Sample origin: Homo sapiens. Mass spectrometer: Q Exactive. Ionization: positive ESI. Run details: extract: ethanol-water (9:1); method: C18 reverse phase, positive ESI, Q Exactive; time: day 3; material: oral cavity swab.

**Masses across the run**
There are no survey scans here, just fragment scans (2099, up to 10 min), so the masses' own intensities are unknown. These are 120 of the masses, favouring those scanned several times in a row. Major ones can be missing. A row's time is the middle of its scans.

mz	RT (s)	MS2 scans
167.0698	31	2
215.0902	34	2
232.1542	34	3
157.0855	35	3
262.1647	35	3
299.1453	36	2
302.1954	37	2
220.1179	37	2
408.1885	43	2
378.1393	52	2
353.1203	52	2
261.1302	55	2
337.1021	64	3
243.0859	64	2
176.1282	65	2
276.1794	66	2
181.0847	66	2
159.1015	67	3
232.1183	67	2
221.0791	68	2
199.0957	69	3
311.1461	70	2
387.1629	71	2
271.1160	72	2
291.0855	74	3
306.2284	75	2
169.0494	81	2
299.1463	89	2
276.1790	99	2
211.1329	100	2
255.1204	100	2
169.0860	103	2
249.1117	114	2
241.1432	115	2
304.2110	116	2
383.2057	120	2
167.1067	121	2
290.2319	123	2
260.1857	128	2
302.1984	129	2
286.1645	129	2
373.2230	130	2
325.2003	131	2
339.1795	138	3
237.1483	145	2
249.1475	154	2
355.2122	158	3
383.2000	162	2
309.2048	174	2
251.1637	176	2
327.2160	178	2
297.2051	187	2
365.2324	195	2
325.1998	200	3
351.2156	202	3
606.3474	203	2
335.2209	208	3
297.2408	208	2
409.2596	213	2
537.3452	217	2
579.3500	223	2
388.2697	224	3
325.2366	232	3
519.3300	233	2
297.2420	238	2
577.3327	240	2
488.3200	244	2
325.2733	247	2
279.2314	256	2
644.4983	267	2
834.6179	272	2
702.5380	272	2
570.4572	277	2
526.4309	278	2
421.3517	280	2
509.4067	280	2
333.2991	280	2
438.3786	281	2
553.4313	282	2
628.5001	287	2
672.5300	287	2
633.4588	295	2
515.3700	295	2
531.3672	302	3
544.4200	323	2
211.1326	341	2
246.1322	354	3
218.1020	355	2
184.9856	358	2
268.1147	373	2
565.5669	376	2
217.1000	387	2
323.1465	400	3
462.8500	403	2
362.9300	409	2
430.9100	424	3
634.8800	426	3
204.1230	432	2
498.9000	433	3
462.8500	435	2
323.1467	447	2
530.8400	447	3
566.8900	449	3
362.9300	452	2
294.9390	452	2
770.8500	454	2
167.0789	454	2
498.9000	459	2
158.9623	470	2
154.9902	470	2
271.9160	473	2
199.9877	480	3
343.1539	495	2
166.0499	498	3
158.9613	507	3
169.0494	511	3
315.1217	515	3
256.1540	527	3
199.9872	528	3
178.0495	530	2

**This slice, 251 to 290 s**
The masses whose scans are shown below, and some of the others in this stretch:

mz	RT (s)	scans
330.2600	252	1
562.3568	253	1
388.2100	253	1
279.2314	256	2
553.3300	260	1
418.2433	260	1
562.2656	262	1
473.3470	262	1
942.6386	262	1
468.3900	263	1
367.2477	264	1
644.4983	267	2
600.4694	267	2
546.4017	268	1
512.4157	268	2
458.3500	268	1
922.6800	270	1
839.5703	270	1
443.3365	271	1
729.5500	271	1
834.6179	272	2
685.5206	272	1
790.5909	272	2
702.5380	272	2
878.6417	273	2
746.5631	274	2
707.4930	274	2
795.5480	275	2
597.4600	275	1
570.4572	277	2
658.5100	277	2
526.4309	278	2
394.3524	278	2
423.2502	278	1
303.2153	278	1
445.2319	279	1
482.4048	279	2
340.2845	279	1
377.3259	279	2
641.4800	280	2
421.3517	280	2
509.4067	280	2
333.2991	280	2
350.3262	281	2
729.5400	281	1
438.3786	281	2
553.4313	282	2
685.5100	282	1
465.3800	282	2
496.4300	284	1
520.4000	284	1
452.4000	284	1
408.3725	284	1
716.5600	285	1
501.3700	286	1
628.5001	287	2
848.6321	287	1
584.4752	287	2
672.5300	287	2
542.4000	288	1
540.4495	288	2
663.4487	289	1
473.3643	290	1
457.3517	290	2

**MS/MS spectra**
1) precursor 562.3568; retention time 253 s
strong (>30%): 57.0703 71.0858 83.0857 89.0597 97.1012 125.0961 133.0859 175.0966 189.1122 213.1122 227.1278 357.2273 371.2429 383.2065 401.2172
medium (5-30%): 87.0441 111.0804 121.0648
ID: Ion formula probably C28H52NO10+.
Peaks:
  57.0703 C4H9+
  71.0858 C5H11+
  83.0857 C6H11+
  87.0441 C4H7O2+
  89.0597 C4H9O2+
  97.1012 C7H13+
  111.0804 C7H11O+
  121.0648 C8H9O+
  175.0966 C8H15O4+
  189.1122 C9H17O4+
  213.1122 C11H17O4+
  227.1278 C12H19O4+
  357.2273 C19H33O6+
  371.2429 C20H35O6+
  401.2172 C20H33O8+

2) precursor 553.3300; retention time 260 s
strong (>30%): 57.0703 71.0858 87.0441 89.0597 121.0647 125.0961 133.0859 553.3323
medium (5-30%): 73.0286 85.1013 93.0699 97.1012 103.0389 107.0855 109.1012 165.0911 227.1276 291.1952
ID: Ion formula probably C28H50NaO9+.
Peaks:
  57.0703 C4H9+
  71.0858 C5H11+
  73.0286 C3H5O2+
  85.1013 C6H13+
  87.0441 C4H7O2+
  89.0597 C4H9O2+
  93.0699 C7H9+
  97.1012 C7H13+
  103.0389 C4H7O3+
  107.0855 C8H11+
  109.1012 C8H13+
  121.0647 C8H9O+
  165.0911 C10H13O2+
  227.1276 C12H19O4+
  553.3323 precursor

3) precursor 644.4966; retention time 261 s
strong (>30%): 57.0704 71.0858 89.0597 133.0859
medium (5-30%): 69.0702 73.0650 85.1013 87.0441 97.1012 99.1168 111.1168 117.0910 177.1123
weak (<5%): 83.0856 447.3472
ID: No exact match. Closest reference: Polidocanol, CCCCCCCCCCCCOCCOCCOCCOCCOCCOCCOCCOCCOCCO ([M+NH4]+ 600.4681), shifted by +44.0262 (+C2H4O). So [M+NH4]+ of C32H66O11. The scaffold is a hypothesis.
Peaks:
  57.0704 C4H9+
  69.0702 C5H9+
  71.0858 C5H11+
  73.0650 C4H9O+
  83.0856 C6H11+
  85.1013 C6H13+
  87.0441 C4H7O2+
  89.0597 C4H9O2+
  97.1012 C7H13+
  99.1168 C7H15+
  111.1168 C8H15+
  117.0910 C6H13O2+
  177.1123 C8H17O4+

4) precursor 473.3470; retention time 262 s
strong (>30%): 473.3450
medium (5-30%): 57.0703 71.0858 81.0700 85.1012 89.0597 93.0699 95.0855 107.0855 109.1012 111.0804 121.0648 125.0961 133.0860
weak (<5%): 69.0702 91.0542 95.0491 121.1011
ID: [M+Na]+ of C24H50O7; a weak lead is Hexaethylene glycol monododecyl ether, CCCCCCCCCCCCOCCOCCOCCOCCOCCOCCO or something close to it. Another ion of the same compound would help confirm this. (p = 0.52).
Peaks:
  57.0703 C4H9+
  69.0702 C5H9+
  71.0858 C5H11+
  81.0700 C6H9+
  85.1012 C6H13+
  91.0542 C7H7+
  93.0699 C7H9+
  95.0491 C6H7O+
  95.0855 C7H11+
  107.0855 C8H11+
  109.1012 C8H13+
  111.0804 C7H11O+
  121.0648 C8H9O+
  473.3450 precursor

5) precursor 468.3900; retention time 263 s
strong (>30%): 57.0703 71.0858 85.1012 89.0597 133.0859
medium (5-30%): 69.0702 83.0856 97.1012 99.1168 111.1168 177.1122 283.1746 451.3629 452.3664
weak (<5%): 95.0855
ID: Elutes with scan 4, and together they fit one molecule, C24H50O7, as [M+Na]+ there and [M+NH4]+ here. [M+NH4]+ of C24H50O7; a weak lead is Hexaethylene glycol monododecyl ether, CCCCCCCCCCCCOCCOCCOCCOCCOCCOCCO or something close to it. (p = 0.57).
Peaks:
  57.0703 C4H9+
  69.0702 C5H9+
  71.0858 C5H11+
  83.0856 C6H11+
  85.1012 C6H13+
  95.0855 C7H11+
  97.1012 C7H13+
  99.1168 C7H15+
  111.1168 C8H15+
  283.1746 C12H27O7+
  451.3629 C24H51O7+ (NH3 lost)

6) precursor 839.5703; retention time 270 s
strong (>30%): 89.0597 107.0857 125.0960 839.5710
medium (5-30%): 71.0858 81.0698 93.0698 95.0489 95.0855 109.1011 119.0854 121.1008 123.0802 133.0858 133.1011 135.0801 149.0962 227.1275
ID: Low-mass fragments fit 119.0854 C9H11+, 109.1011 C8H13+, 107.0857 C8H11+, 95.0855 C7H11+, 93.0698 C7H9+, 89.0597 C4H9O2+, 81.0698 C6H9+, 71.0858 C5H11+. Possible markers: 89.0597 (polyethylene glycol unit).

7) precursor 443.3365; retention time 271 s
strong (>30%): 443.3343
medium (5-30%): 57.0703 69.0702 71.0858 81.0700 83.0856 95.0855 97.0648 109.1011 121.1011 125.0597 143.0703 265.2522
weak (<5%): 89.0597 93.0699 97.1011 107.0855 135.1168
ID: Ion formula probably C23H48NaO6+. Another ion of the same compound would help confirm this. (p = 0.65).
Peaks:
  57.0703 C4H9+
  69.0702 C5H9+
  71.0858 C5H11+
  81.0700 C6H9+
  83.0856 C6H11+
  93.0699 C7H9+
  95.0855 C7H11+
  97.0648 C6H9O+
  97.1011 C7H13+
  107.0855 C8H11+
  109.1011 C8H13+
  125.0597 C7H9O2+
  135.1168 C10H15+
  143.0703 C7H11O3+
  265.2522 C16H34NaO+
  443.3343 precursor

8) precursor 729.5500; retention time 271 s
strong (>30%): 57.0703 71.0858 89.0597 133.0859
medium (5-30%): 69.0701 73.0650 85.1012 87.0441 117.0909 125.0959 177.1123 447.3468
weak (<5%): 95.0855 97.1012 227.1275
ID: Low-mass fragments fit 89.0597 C4H9O2+, 87.0441 C4H7O2+, 85.1012 C6H13+, 71.0858 C5H11+, 69.0701 C5H9+, 57.0703 C4H9+. Possible markers: 89.0597 (polyethylene glycol unit). Tentative formulas, best first: C41H77O10+ 0.21.

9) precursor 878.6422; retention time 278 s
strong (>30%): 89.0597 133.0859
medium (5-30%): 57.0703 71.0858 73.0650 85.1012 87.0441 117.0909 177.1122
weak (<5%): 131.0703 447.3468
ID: [M+NH4]+ of C43H88O16; a weak lead is CCCCCCCCCCCCCOCCOCCOCCOCCOCCOCCOCCOCCOCCOCCOCCOCCOCCOCCOCCO or something close to it. (p = 0.51).
Ranked candidates for C43H88O16 [M+NH4]+:
  CCCCCCCCCCCCCOCCOCCOCCOCCOCCOCCOCCOCCOCCOCCOCCOCCOCCOCCOCCO (0.28)
  CC(C)CCCCCCCCCCOCCOCCOCCOCCOCCOCCOCCOCCOCCOCCOCCOCCOCCOCCOCCO (0.07)
  something else (0.65)
Peaks:
  57.0703 C4H9+
  71.0858 C5H11+
  73.0650 C4H9O+
  85.1012 C6H13+
  87.0441 C4H7O2+
  89.0597 C4H9O2+
  117.0909 C6H13O2+
  131.0703 C6H11O3+
  177.1122 C8H17O4+
  447.3468 C28H47O4+

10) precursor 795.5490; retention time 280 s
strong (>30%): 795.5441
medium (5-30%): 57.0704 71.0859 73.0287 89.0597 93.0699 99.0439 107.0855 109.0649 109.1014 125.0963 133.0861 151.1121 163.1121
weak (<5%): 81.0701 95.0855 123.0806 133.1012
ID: Ion formula probably C39H80NaO14+. Another ion of the same compound would help confirm this. (p = 0.70).
Peaks:
  57.0704 C4H9+
  71.0859 C5H11+
  73.0287 C3H5O2+
  81.0701 C6H9+
  89.0597 C4H9O2+
  93.0699 C7H9+
  95.0855 C7H11+
  99.0439 C5H7O2+
  107.0855 C8H11+
  109.0649 C7H9O+
  109.1014 C8H13+
  151.1121 C10H15O+
  163.1121 C11H15O+
  795.5441 precursor

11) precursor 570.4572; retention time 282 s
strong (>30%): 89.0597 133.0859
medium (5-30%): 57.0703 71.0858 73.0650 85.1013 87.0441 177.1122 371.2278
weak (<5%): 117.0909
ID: [M+NH4]+ of C29H60O9; a weak lead is CCCCCCCCCCCCCOCCOCCOCCOCCOCCOCCOCCOCCO or something close to it. (p = 0.54).
Peaks:
  57.0703 C4H9+
  71.0858 C5H11+
  73.0650 C4H9O+
  85.1013 C6H13+
  87.0441 C4H7O2+
  89.0597 C4H9O2+
  117.0909 C6H13O2+
  177.1122 C8H17O4+
  371.2278 C16H35O9+

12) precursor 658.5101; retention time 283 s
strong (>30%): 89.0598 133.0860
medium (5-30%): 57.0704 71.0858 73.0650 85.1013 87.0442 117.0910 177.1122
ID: [M+NH4]+ of C33H68O11; a weak lead is C13-Alcohol-10-ethoxylate, CCCCCCCCCCCCCOCCOCCOCCOCCOCCOCCOCCOCCOCCOCCO or something close to it. (p = 0.53). Likely class: Organooxygen compounds.
Ranked candidates for C33H68O11 [M+NH4]+:
  C13-Alcohol-10-ethoxylate, CCCCCCCCCCCCCOCCOCCOCCOCCOCCOCCOCCOCCOCCOCCO (0.38)
  CC(C)CCCCCCCCCCOCCOCCOCCOCCOCCOCCOCCOCCOCCOCCO (0.04)
  something else (0.58)
Peaks:
  57.0704 C4H9+
  71.0858 C5H11+
  73.0650 C4H9O+
  85.1013 C6H13+
  87.0442 C4H7O2+
  89.0598 C4H9O2+
  117.0910 C6H13O2+
  177.1122 C8H17O4+

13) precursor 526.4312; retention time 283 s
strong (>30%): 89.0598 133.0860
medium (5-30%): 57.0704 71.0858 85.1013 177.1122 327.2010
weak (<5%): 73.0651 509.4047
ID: [M+NH4]+ of C27H56O8; a weak lead is CCCCCCCCCCCCCOCCOCCOCCOCCOCCOCCOCCO or something close to it. (p = 0.69). Likely class: Organooxygen compounds.
Peaks:
  57.0704 C4H9+
  71.0858 C5H11+
  73.0651 C4H9O+
  85.1013 C6H13+
  327.2010 C14H31O8+
  509.4047 C27H57O8+ (NH3 lost)

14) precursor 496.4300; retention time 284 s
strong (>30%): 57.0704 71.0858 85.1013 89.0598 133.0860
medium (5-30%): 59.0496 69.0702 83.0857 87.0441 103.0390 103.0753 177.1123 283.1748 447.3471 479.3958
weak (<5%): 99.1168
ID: Low-mass fragments fit 103.0390 C4H7O3+, 89.0598 C4H9O2+, 87.0441 C4H7O2+, 85.1013 C6H13+, 83.0857 C6H11+, 71.0858 C5H11+, 69.0702 C5H9+, 59.0496 C3H7O+, 57.0704 C4H9+. Possible markers: 89.0598 (polyethylene glycol unit).

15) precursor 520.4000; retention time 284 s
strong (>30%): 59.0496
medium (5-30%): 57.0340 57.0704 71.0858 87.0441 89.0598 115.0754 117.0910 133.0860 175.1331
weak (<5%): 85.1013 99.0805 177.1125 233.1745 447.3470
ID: Low-mass fragments fit 89.0598 C4H9O2+, 87.0441 C4H7O2+, 71.0858 C5H11+, 59.0496 C3H7O+, 57.0704 C4H9+, 57.0340 C3H5O+. Possible markers: 89.0598 (polyethylene glycol unit).

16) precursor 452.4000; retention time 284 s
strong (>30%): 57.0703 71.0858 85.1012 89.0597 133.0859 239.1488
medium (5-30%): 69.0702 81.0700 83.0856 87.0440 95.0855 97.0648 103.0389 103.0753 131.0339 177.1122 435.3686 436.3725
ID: Low-mass fragments fit 103.0389 C4H7O3+, 95.0855 C7H11+, 89.0597 C4H9O2+, 87.0440 C4H7O2+, 85.1012 C6H13+, 83.0856 C6H11+, 81.0700 C6H9+, 71.0858 C5H11+, 69.0702 C5H9+, 57.0703 C4H9+. Possible markers: 89.0597 (polyethylene glycol unit).

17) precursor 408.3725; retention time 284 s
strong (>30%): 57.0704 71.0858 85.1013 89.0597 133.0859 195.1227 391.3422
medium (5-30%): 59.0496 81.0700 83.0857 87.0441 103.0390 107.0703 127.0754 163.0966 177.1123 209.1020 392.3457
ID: Low-mass fragments fit 107.0703 C4H11O3+, 103.0390 C4H7O3+, 89.0597 C4H9O2+, 87.0441 C4H7O2+, 85.1013 C6H13+, 83.0857 C6H11+, 81.0700 C6H9+, 71.0858 C5H11+, 59.0496 C3H7O+, 57.0704 C4H9+. Possible markers: 89.0597 (polyethylene glycol unit).

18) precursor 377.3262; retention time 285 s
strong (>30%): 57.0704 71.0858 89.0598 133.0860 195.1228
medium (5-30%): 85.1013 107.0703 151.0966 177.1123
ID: C21H45O5+; most likely C21H44O5 as [M+H]+. No structure assigned. (p = 0.75).
Ranked candidates for C21H44O5 [M+H]+:
  2-[2-[2-(2-tridecoxyethoxy)ethoxy]ethoxy]ethanol, CCCCCCCCCCCCCOCCOCCOCCOCCO (0.44)
  something else (0.56)
Peaks:
  57.0704 C4H9+
  71.0858 C5H11+
  85.1013 C6H13+
  107.0703 C4H11O3+
  151.0966 C6H15O4+
  195.1228 C8H19O5+

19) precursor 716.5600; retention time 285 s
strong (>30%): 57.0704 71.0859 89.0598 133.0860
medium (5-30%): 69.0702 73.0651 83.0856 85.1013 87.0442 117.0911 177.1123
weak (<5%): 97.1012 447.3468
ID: Low-mass fragments fit 89.0598 C4H9O2+, 87.0442 C4H7O2+, 85.1013 C6H13+, 83.0856 C6H11+, 71.0859 C5H11+, 69.0702 C5H9+, 57.0704 C4H9+. Possible markers: 89.0598 (polyethylene glycol unit).

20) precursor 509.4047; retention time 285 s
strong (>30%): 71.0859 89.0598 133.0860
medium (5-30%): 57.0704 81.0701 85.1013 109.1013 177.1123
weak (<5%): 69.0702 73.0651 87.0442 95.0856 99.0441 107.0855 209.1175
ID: Appears at about the same time as scan 13, and together they fit one molecule, C27H56O8, as [M+NH4]+ there and [M+H]+ here. That would make the ion C27H57O8+.
Peaks:
  57.0704 C4H9+
  69.0702 C5H9+
  71.0859 C5H11+
  73.0651 C4H9O+
  81.0701 C6H9+
  85.1013 C6H13+
  87.0442 C4H7O2+
  95.0856 C7H11+
  99.0441 C5H7O2+
  107.0855 C8H11+
  109.1013 C8H13+
  209.1175 C12H17O3+

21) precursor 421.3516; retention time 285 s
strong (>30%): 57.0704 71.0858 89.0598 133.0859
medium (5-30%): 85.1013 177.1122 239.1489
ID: C23H49O6+; most likely C23H48O6 as [M+H]+. No structure assigned. (p = 0.99). Likely class: Organooxygen compounds.
Ranked candidates for C23H48O6 [M+H]+:
  2-[2-[2-[2-(2-tridecoxyethoxy)ethoxy]ethoxy]ethoxy]ethanol, CCCCCCCCCCCCCOCCOCCOCCOCCOCCO (0.48)
  something else (0.52)
Peaks:
  57.0704 C4H9+
  71.0858 C5H11+
  85.1013 C6H13+
  239.1489 C10H23O6+

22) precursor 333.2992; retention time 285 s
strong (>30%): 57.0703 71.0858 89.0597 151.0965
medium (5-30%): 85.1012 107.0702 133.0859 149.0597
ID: [M+H]+ of C19H40O4; a weak lead is 2-[2-(2-tridecoxyethoxy)ethoxy]ethanol, CCCCCCCCCCCCCOCCOCCOCCO or something close to it. (p = 0.65). Likely class: Organooxygen compounds.
Peaks:
  57.0703 C4H9+
  71.0858 C5H11+
  85.1012 C6H13+
  107.0702 C4H11O3+
  151.0965 C6H15O4+

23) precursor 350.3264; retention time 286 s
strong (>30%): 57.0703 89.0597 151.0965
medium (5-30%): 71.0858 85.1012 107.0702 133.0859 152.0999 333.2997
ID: Elutes with scan 22, and the two masses fit one molecule, C19H40O4, as [M+H]+ there and [M+NH4]+ here. [M+NH4]+ of C19H40O4; a weak lead is 2-[2-(2-tridecoxyethoxy)ethoxy]ethanol, CCCCCCCCCCCCCOCCOCCOCCO or something close to it. (p = 0.59). Likely class: Organooxygen compounds.
Peaks:
  57.0703 C4H9+
  71.0858 C5H11+
  85.1012 C6H13+
  107.0702 C4H11O3+
  151.0965 C6H15O4+
  333.2997 C19H41O4+ (NH3 lost)

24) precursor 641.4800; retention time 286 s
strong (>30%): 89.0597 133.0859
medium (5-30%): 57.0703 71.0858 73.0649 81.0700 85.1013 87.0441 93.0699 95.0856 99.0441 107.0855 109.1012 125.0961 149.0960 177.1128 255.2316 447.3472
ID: Comes out with scan 12, and the two masses fit one molecule, C33H68O11, as [M+NH4]+ there and [M+H]+ here. The ion is then C33H69O11+.
Ranked candidates for C33H68O11 [M+H]+:
  C13-Alcohol-10-ethoxylate, CCCCCCCCCCCCCOCCOCCOCCOCCOCCOCCOCCOCCOCCOCCO (0.26)
  something else (0.74)
Peaks:
  57.0703 C4H9+
  71.0858 C5H11+
  73.0649 C4H9O+
  81.0700 C6H9+
  85.1013 C6H13+
  87.0441 C4H7O2+
  89.0597 C4H9O2+
  93.0699 C7H9+
  95.0856 C7H11+
  99.0441 C5H7O2+
  107.0855 C8H11+
  109.1012 C8H13+
  177.1128 C8H17O4+
  255.2316 C16H31O2+

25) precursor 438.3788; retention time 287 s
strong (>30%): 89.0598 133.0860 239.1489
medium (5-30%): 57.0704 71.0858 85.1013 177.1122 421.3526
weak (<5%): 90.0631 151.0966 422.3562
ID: Comes out with scan 21, and the two masses fit one molecule, C23H48O6, as [M+H]+ there and [M+NH4]+ here. The ion is then C23H52NO6+.
Peaks:
  57.0704 C4H9+
  71.0858 C5H11+
  85.1013 C6H13+
  151.0966 C6H15O4+
  239.1489 C10H23O6+
  421.3526 C23H49O6+ (NH3 lost)

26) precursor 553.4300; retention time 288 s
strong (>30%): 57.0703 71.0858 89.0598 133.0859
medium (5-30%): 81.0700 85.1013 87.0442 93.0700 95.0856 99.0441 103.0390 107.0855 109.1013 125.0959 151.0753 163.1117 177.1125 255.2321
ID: Comes out with scan 11, and the two masses fit one molecule, C29H60O9, as [M+NH4]+ there and [M+H]+ here. So this ion is probably C29H61O9+.
Ranked candidates for C29H60O9 [M+H]+:
  CCCCCCCCCCCCCOCCOCCOCCOCCOCCOCCOCCOCCO (0.08)
  CCCCCCCCCCCCOCC(C)OCCOCCOCCOCCOCCOCCOCCO (0.06)
  something else (0.86)
Peaks:
  57.0703 C4H9+
  71.0858 C5H11+
  81.0700 C6H9+
  85.1013 C6H13+
  87.0442 C4H7O2+
  89.0598 C4H9O2+
  93.0700 C7H9+
  95.0856 C7H11+
  99.0441 C5H7O2+
  103.0390 C4H7O3+
  107.0855 C8H11+
  109.1013 C8H13+
  151.0753 C9H11O2+
  163.1117 C11H15O+
  177.1125 C8H17O4+
  255.2321 C16H31O2+

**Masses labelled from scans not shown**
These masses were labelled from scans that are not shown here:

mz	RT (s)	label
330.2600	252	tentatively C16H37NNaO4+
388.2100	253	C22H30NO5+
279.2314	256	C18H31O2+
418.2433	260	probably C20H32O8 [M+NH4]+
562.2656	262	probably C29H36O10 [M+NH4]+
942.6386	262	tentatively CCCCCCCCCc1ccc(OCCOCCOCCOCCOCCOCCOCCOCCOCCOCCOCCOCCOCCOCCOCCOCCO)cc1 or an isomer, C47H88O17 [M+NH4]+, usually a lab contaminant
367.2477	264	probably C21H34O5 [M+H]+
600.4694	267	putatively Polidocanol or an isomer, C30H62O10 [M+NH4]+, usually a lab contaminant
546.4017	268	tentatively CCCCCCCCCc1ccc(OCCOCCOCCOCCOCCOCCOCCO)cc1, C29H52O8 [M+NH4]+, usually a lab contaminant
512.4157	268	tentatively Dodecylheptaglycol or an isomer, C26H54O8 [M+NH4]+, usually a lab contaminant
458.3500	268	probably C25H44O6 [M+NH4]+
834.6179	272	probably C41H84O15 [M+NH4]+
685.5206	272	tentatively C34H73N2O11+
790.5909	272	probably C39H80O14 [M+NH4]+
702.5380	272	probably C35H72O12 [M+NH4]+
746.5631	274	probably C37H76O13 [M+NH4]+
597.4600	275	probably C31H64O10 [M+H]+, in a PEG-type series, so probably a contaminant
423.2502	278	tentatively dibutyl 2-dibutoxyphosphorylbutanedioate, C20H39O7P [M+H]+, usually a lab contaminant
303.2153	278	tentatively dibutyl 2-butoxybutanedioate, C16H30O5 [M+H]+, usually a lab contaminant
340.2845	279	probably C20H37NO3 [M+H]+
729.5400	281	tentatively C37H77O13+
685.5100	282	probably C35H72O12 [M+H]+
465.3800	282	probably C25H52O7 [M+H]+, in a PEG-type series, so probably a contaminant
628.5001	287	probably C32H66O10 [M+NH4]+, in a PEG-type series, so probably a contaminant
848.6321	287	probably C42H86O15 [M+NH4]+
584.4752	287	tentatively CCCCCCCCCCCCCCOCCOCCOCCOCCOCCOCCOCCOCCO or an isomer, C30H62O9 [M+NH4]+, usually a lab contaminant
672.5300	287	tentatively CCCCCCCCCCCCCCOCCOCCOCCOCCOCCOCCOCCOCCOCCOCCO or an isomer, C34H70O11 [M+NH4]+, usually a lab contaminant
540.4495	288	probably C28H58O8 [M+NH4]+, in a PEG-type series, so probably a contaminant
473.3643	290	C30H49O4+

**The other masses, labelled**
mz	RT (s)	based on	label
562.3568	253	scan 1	tentatively C28H52NO10+
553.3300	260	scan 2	tentatively C28H50NaO9+
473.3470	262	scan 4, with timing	probably [M+Na]+ of the molecule that gives 468.3900 (tentatively Hexaethylene glycol monododecyl ether or an isomer), usually a lab contaminant
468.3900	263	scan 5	tentatively Hexaethylene glycol monododecyl ether or an isomer, C24H50O7 [M+NH4]+, usually a lab contaminant
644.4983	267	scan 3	probably C32H66O11 [M+NH4]+, in a PEG-type series, so probably a contaminant
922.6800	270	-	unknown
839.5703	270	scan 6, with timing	probably [M+Na]+ of the molecule that gives 834.6179 (C41H84O15)
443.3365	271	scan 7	tentatively C23H48NaO6+
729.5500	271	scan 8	unknown
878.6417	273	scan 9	tentatively CCCCCCCCCCCCCOCCOCCOCCOCCOCCOCCOCCOCCOCCOCCOCCOCCOCCOCCOCCO or an isomer, C43H88O16 [M+NH4]+, usually a lab contaminant
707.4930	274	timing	probably [M+Na]+ of the molecule that gives 702.5380 (C35H72O12)
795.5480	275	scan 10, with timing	probably [M+Na]+ of the molecule that gives 790.5909 (C39H80O14)
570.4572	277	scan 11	tentatively CCCCCCCCCCCCCOCCOCCOCCOCCOCCOCCOCCOCCO or an isomer, C29H60O9 [M+NH4]+, usually a lab contaminant
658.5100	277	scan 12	tentatively C13-Alcohol-10-ethoxylate or an isomer, C33H68O11 [M+NH4]+, usually a lab contaminant
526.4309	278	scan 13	tentatively CCCCCCCCCCCCCOCCOCCOCCOCCOCCOCCOCCO or an isomer, C27H56O8 [M+NH4]+, usually a lab contaminant
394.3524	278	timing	probably [M+NH4]+ of the molecule that gives 377.3259 (C21H44O5), in a PEG-type series, so probably a contaminant
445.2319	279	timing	probably [M+Na]+ of the molecule that gives 423.2502 (tentatively dibutyl 2-dibutoxyphosphorylbutanedioate), usually a lab contaminant
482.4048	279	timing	probably [M+NH4]+ of the molecule that gives 465.3800 (C25H52O7), in a PEG-type series, so probably a contaminant
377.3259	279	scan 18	probably C21H44O5 [M+H]+, in a PEG-type series, so probably a contaminant
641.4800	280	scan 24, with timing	probably [M+H]+ of the molecule that gives 658.5100 (tentatively C13-Alcohol-10-ethoxylate or an isomer), usually a lab contaminant
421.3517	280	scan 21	probably C23H48O6 [M+H]+, in a PEG-type series, so probably a contaminant
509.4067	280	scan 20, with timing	probably [M+H]+ of the molecule that gives 526.4309 (tentatively CCCCCCCCCCCCCOCCOCCOCCOCCOCCOCCOCCO or an isomer), usually a lab contaminant
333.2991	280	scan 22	tentatively 2-[2-(2-tridecoxyethoxy)ethoxy]ethanol or an isomer, C19H40O4 [M+H]+, usually a lab contaminant
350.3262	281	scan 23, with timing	probably [M+NH4]+ of the molecule that gives 333.2991 (tentatively 2-[2-(2-tridecoxyethoxy)ethoxy]ethanol or an isomer), usually a lab contaminant
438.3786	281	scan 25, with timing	probably [M+NH4]+ of the molecule that gives 421.3517 (C23H48O6), in a PEG-type series, so probably a contaminant
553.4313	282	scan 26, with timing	probably [M+H]+ of the molecule that gives 570.4572 (tentatively CCCCCCCCCCCCCOCCOCCOCCOCCOCCOCCOCCOCCO or an isomer), usually a lab contaminant
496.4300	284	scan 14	unknown
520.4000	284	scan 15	unknown
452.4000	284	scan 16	unknown
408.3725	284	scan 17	unknown
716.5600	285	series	likely a PEG-type polymer or detergent, one of a series 44.026 Da apart in neutral mass
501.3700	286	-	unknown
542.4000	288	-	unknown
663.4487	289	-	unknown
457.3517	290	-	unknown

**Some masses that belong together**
- At 263 s, 2 masses probably come from one molecule, tentatively Hexaethylene glycol monododecyl ether or an isomer (C24H50O7), usually a lab contaminant: 468.3900 [M+NH4]+ and 473.3470 [M+Na]+.
- At 272 s, 2 masses probably come from one molecule, C41H84O15: 834.6179 [M+NH4]+ and 839.5703 [M+Na]+.
- At 272 s, 2 masses probably come from one molecule, C39H80O14: 790.5909 [M+NH4]+ and 795.5480 [M+Na]+.
- At 272 s, 2 masses probably come from one molecule, C35H72O12: 702.5380 [M+NH4]+ and 707.4930 [M+Na]+.
- At 277 s, 2 masses probably come from one molecule, tentatively CCCCCCCCCCCCCOCCOCCOCCOCCOCCOCCOCCOCCO or an isomer (C29H60O9), usually a lab contaminant: 570.4572 [M+NH4]+ and 553.4313 [M+H]+.
- At 277 s, 2 masses probably come from one molecule, tentatively C13-Alcohol-10-ethoxylate or an isomer (C33H68O11), usually a lab contaminant: 658.5100 [M+NH4]+ and 641.4800 [M+H]+.
- At 278 s, 2 masses probably come from one molecule, tentatively CCCCCCCCCCCCCOCCOCCOCCOCCOCCOCCOCCO or an isomer (C27H56O8), usually a lab contaminant: 526.4309 [M+NH4]+ and 509.4067 [M+H]+.
- At 278 s, 2 masses probably come from one molecule, tentatively dibutyl 2-dibutoxyphosphorylbutanedioate (C20H39O7P), usually a lab contaminant: 423.2502 [M+H]+ and 445.2319 [M+Na]+.
- At 279 s, 2 masses probably come from one molecule, C21H44O5, in a PEG-type series, so probably a contaminant: 377.3259 [M+H]+ and 394.3524 [M+NH4]+.
- At 280 s, 2 masses probably come from one molecule, C23H48O6, in a PEG-type series, so probably a contaminant: 421.3517 [M+H]+ and 438.3786 [M+NH4]+.
- At 280 s, 2 masses probably come from one molecule, tentatively 2-[2-(2-tridecoxyethoxy)ethoxy]ethanol or an isomer (C19H40O4), usually a lab contaminant: 333.2991 [M+H]+ and 350.3262 [M+NH4]+.
- At 282 s, 2 masses probably come from one molecule, C25H52O7, in a PEG-type series, so probably a contaminant: 465.3800 [M+H]+ and 482.4048 [M+NH4]+.